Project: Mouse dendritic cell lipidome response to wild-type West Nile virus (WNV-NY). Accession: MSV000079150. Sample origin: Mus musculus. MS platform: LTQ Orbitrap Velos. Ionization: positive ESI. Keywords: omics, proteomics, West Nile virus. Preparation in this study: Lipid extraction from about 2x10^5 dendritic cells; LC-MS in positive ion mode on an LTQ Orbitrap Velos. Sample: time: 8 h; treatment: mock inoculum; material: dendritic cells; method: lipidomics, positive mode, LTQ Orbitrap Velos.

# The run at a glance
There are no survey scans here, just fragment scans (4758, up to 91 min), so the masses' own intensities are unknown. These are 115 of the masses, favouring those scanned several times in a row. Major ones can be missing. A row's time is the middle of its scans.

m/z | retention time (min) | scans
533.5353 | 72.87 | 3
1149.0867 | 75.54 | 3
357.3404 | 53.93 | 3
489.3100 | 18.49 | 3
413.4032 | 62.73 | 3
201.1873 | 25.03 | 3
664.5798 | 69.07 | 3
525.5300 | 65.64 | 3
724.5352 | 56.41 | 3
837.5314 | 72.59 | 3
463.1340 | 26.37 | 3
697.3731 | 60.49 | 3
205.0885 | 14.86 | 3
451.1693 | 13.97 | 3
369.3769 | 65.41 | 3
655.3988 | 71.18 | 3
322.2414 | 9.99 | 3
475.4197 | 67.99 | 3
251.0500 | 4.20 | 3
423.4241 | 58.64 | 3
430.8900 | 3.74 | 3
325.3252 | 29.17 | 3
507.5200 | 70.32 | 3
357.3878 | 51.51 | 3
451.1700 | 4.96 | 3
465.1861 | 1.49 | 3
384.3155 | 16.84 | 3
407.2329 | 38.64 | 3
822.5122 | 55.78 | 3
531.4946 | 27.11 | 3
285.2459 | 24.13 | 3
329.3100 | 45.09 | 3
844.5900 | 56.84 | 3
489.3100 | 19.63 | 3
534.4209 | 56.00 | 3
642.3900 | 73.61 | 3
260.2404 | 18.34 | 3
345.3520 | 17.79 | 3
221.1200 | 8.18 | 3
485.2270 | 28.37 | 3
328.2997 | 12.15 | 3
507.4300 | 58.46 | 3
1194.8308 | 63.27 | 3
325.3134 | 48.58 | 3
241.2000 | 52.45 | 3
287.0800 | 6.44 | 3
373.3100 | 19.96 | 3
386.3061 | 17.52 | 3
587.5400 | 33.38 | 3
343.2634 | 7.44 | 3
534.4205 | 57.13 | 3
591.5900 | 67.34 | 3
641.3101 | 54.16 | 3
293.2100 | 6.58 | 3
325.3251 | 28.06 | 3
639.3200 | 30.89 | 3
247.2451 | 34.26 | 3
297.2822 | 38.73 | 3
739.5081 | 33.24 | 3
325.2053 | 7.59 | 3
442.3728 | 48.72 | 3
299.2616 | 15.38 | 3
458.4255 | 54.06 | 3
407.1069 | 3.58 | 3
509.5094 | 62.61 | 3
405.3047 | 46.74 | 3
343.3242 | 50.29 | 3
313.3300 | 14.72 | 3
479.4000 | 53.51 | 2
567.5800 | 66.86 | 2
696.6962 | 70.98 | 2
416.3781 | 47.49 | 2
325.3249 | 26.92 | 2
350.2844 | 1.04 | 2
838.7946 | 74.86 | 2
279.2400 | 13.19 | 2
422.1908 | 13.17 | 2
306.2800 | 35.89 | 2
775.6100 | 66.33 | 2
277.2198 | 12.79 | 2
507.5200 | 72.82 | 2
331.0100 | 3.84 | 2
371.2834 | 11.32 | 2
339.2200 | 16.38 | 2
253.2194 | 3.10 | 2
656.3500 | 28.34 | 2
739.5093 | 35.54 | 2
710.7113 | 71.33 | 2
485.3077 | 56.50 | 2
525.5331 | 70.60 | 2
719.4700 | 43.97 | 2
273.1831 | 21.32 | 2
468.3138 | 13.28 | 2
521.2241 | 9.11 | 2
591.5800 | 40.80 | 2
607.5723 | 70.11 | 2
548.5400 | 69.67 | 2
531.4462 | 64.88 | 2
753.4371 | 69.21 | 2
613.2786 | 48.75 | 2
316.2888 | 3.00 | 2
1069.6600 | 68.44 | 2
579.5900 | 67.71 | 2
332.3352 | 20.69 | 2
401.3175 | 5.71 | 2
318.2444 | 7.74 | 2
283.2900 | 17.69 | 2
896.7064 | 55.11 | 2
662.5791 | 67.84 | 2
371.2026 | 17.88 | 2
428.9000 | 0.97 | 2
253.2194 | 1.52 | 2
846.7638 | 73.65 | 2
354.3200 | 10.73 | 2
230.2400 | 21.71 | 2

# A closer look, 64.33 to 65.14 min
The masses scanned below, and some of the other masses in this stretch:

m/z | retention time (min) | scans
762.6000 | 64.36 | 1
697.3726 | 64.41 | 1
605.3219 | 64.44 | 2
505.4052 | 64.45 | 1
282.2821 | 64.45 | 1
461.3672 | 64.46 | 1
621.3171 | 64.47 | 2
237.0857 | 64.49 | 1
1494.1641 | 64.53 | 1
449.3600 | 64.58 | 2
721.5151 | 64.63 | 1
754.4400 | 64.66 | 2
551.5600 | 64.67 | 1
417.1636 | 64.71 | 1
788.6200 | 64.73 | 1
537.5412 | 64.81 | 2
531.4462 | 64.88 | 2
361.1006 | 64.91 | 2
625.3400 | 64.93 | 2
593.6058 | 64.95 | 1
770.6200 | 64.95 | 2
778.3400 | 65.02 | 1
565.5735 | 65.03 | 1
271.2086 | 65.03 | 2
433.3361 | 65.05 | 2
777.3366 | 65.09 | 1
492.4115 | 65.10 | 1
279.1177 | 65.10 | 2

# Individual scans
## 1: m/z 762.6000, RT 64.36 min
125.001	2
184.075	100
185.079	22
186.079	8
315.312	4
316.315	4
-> C42H85NO8P+; most likely C42H84NO8P as [M+H]+. No structure assigned. Class: Glycerophospholipids.
Peak assignments: 184.075 C5H15NO4P+

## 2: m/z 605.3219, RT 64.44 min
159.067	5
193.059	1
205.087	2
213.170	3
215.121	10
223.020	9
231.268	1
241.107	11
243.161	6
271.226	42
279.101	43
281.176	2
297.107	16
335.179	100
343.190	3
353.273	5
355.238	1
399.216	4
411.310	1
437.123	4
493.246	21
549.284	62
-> Composition C33H51O6P2+; not identified further. This scan alone may not settle the call.

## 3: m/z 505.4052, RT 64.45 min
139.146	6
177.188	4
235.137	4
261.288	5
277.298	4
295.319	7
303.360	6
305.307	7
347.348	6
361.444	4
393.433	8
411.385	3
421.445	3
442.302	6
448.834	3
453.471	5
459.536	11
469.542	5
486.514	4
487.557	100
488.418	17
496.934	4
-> Best ion formula, uncertain: C30H53N2O4+. This scan alone may not settle the call. Much of the strong signal is not assigned to this ion.

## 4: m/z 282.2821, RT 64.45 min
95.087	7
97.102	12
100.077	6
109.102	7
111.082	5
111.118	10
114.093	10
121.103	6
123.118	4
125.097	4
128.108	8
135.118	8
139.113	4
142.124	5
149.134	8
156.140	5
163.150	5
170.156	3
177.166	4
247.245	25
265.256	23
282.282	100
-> A weak lead: FA 18:1 amide, C18H35NO, [M+H]+.
Peak assignments: 95.087 C7H11+ | 97.102 C7H13+ | 100.077 C5H10NO+ | 109.102 C8H13+ | 111.082 C7H11O+ | 111.118 C8H15+ | 114.093 C6H12NO+ | 121.103 C9H13+ | 123.118 C9H15+ | 125.097 C8H13O+ | 128.108 C7H14NO+ | 135.118 C10H15+ | 139.113 C9H15O+ | 142.124 C8H16NO+ | 149.134 C11H17+ | 156.140 C9H18NO+ | 170.156 C10H20NO+ | 247.245 C18H31+ (H2O + NH3 lost) | 265.256 C18H33O+ (NH3 lost) | 282.282 C18H36NO+ (precursor)

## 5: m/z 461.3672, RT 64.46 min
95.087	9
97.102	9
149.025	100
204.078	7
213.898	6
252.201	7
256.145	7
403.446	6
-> Best ion formula, uncertain: C29H49O4+.
Peak assignments: 95.087 C7H11+ | 97.102 C7H13+ | 149.025 C8H5O3+
Chance of each structure for C29H48O4 [M+H]+: 10% 2-henicosoxycarbonylbenzoic acid, CCCCCCCCCCCCCCCCCCCCCOC(=O)c1ccccc1C(=O)O | 7% 1-O-decyl 2-O-undecyl benzene-1,2-dicarboxylate, CCCCCCCCCCCOC(=O)c1ccccc1C(=O)OCCCCCCCCCC | 83% something else

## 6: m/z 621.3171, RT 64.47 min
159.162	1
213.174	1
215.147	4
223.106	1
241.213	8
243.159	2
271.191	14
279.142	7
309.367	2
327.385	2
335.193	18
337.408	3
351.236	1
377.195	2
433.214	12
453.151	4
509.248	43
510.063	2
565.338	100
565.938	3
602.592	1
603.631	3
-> Composition C33H51O7P2+; not identified further. This scan alone may not settle the call.

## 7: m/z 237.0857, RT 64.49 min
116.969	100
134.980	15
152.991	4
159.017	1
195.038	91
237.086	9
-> Probably not a sample metabolite as such: calcium adduct ion, CaC8H21O3S+.

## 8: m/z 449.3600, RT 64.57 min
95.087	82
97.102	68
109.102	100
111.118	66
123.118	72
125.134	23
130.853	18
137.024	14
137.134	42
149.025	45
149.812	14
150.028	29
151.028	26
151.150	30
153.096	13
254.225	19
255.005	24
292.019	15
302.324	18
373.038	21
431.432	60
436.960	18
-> Low-mass fragments fit 125.134 C9H17+, 111.118 C8H15+, 97.102 C7H13+.

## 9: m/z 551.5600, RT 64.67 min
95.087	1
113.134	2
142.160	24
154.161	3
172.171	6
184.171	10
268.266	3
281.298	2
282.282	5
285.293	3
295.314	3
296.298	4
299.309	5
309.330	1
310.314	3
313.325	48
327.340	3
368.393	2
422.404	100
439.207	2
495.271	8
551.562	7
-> C35H71N2O2+; most likely C35H70N2O2 as [M+H]+. No structure assigned. Class: Fatty Acyls.
Peak assignments: 142.160 C9H20N+ | 172.171 C10H22NO+ | 184.171 C11H22NO+ | 282.282 C18H36NO+ | 296.298 C19H38NO+ | 299.309 C18H39N2O+ | 313.325 C19H41N2O+ | 422.404 C27H52NO2+ | 551.562 C35H71N2O2+ (precursor)

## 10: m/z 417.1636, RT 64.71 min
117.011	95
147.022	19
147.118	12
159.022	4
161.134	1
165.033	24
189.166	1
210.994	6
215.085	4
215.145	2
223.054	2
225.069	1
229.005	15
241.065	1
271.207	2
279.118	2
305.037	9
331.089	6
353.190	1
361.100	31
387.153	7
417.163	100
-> Tentatively CC(C)(C)c1ccc(OP2OCC3(COP(O)OC3)CO2)c(C(C)(C)C)c1 or a related isomer (C19H30O6P2, [M+H]+).
Peak assignments: 147.022 C5H8O3P+ | 147.118 C11H15+ | 210.994 C5H9O5P2+ | 229.005 C5H11O6P2+ | 305.037 C11H15O6P2+ | 331.089 C14H21O5P2+ (C5H10O lost) | 361.100 C15H23O6P2+ (C4H8 lost) | 387.153 C18H29O5P2+ (CH2O lost) | 417.163 C19H31O6P2+ (precursor)
Chance of each structure for C19H30O6P2 [M+H]+: 35% CC(C)(C)c1ccc(OP2OCC3(COP(O)OC3)CO2)c(C(C)(C)C)c1 | 3% CC(C)(C)c1cccc(C(C)(C)C)c1OP1OCC2(COP(O)OC2)CO1 (in silico) | 62% something else

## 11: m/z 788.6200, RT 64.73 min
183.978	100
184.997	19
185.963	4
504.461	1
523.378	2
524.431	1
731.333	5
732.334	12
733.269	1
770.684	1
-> Best ion formula, uncertain: C44H87NO8P+.

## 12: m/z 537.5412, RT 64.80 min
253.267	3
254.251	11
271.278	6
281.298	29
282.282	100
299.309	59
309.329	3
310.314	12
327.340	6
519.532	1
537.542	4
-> C34H69N2O2+; most likely C34H68N2O2 as [M+H]+. No structure assigned.
Peak assignments: 254.251 C16H32NO+ | 271.278 C16H35N2O+ | 281.298 C18H37N2+ | 282.282 C18H36NO+ | 299.309 C18H39N2O+ | 310.314 C20H40NO+ | 327.340 C20H43N2O+ | 537.542 C34H69N2O2+ (precursor)

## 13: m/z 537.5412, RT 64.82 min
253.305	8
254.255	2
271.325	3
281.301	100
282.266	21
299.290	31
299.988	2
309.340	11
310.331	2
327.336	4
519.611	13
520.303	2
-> Best ion formula, uncertain: C34H69N2O2+. This scan alone may not settle the call.
Peak assignments: 281.301 C18H37N2+

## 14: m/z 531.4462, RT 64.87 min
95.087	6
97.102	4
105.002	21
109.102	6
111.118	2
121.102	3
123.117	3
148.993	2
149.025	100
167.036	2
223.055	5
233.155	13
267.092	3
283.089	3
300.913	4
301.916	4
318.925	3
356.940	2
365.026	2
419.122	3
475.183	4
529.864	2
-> Best ion formula, uncertain: C34H59O4+.
Peak assignments: 95.087 C7H11+ | 97.102 C7H13+ | 109.102 C8H13+ | 149.025 C8H5O3+ | 233.155 C15H21O2+

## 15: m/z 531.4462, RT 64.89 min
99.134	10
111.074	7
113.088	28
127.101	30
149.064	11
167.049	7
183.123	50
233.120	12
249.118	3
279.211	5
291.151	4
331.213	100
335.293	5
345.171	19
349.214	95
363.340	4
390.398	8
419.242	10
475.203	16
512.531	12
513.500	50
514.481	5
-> Best ion formula, uncertain: C34H59O4+. This scan alone may not settle the call. Much of the strong signal is not assigned to this ion.

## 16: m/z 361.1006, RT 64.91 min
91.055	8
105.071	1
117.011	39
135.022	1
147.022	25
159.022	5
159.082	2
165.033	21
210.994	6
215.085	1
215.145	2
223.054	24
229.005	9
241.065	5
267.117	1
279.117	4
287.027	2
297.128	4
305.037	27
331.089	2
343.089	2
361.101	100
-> Probably not a sample metabolite as such: calcium adduct ion, CaC17H21O6+.

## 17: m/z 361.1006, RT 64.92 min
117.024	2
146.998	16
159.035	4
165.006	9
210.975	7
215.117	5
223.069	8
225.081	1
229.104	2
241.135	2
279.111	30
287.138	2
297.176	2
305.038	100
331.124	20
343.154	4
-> Tentative formulas, best first: C16H17N4O4S+ 0.13. Mass differences fit C4H8 to 305.038.

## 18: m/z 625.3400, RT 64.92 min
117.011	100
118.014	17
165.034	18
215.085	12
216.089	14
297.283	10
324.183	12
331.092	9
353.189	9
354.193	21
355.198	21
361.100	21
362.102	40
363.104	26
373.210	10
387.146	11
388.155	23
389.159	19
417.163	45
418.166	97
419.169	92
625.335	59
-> Unassigned.

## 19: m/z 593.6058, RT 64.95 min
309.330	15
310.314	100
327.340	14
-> [M+H]+ of C38H76N2O2; probably CCCCCCCCCCCCCCCCCC(=O)NCCNC(=O)CCCCCCCCCCCCCCCCC or a near isomer.
Peak assignments: 309.330 C20H41N2+ | 310.314 C20H40NO+ | 327.340 C20H43N2O+

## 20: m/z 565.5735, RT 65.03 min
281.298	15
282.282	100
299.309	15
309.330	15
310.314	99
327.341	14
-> [M+H]+ of C36H72N2O2; probably N-[2-(hexadecanoylamino)ethyl]octadecanamide, CCCCCCCCCCCCCCCCCC(=O)NCCNC(=O)CCCCCCCCCCCCCCC or a near isomer.
Peak assignments: 281.298 C18H37N2+ | 282.282 C18H36NO+ | 299.309 C18H39N2O+ | 309.330 C20H41N2+ | 310.314 C20H40NO+ | 327.341 C20H43N2O+

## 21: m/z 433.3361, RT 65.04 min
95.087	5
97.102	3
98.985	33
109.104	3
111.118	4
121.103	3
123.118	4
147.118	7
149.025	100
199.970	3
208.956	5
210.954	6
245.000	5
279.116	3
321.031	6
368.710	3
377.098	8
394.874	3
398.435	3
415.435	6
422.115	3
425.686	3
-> Best ion formula, uncertain: C27H45O4+.
Peak assignments: 95.087 C7H11+ | 111.118 C8H15+ | 123.118 C9H15+ | 147.118 C11H15+ | 149.025 C8H5O3+
Chance of each structure for C27H44O4 [M+H]+: 16% 2-O-decyl 1-O-nonyl benzene-1,2-dicarboxylate, CCCCCCCCCCOC(=O)c1ccccc1C(=O)OCCCCCCCCC | 84% something else

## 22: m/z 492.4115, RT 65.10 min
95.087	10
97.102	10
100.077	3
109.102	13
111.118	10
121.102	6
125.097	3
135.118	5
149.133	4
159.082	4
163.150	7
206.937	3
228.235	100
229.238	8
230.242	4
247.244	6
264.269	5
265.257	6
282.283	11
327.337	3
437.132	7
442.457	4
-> Tentative formulas, best first: C30H54NO4+ 0.29. Low-mass fragments fit 111.118 C8H15+, 97.102 C7H13+, 95.087 C7H11+.

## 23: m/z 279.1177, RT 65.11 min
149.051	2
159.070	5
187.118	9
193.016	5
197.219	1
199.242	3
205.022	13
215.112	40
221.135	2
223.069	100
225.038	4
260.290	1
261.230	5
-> Tentative formulas, best first: C14H19N2O2S+ 0.58. Top candidate: [M+H]+ of C14H18N2O2S.

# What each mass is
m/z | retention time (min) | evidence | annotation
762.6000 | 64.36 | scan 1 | probably C42H84NO8P [M+H]+
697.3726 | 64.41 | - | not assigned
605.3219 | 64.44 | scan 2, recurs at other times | probably C33H51O6P2+ (perhaps background, or a peak's tail)
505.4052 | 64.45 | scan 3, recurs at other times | tentatively C30H53N2O4+ (the spectrum may be mixed) (perhaps background, or a peak's tail)
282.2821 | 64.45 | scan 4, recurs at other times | tentatively FA 18:1 amide, C18H35NO [M+H]+, usually a lab contaminant (perhaps background, or a peak's tail)
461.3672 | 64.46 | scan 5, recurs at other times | tentatively C29H49O4+ (perhaps background, or a peak's tail)
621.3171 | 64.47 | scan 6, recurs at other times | probably C33H51O7P2+ (perhaps background, or a peak's tail)
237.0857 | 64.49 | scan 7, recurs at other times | probably a calcium adduct ion (perhaps background, or a peak's tail)
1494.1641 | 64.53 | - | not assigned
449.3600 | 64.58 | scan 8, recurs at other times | not assigned (perhaps background, or a peak's tail)
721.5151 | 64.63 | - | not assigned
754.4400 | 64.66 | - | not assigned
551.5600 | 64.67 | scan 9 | probably C35H70N2O2 [M+H]+
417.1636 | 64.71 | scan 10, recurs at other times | tentatively CC(C)(C)c1ccc(OP2OCC3(COP(O)OC3)CO2)c(C(C)(C)C)c1 or an isomer, C19H30O6P2 [M+H]+, usually a lab contaminant (perhaps background, or a peak's tail)
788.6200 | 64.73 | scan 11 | tentatively C44H87NO8P+
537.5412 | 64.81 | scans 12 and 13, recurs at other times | probably C34H68N2O2 [M+H]+ (perhaps background, or a peak's tail)
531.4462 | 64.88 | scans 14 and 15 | tentatively C34H59O4+
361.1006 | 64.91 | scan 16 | probably a calcium adduct ion
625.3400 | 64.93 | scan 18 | not assigned
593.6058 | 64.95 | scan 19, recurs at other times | likely CCCCCCCCCCCCCCCCCC(=O)NCCNC(=O)CCCCCCCCCCCCCCCCC or an isomer, C38H76N2O2 [M+H]+, usually a lab contaminant (perhaps background, or a peak's tail)
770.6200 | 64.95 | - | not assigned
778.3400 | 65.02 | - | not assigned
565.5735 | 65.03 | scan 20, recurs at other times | likely N-[2-(hexadecanoylamino)ethyl]octadecanamide or an isomer, C36H72N2O2 [M+H]+, usually a lab contaminant (perhaps background, or a peak's tail)
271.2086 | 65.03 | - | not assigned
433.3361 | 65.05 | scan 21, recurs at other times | tentatively C27H45O4+ (perhaps background, or a peak's tail)
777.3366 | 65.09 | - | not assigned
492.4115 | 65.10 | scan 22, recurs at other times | not assigned (perhaps background, or a peak's tail)
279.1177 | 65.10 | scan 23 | not assigned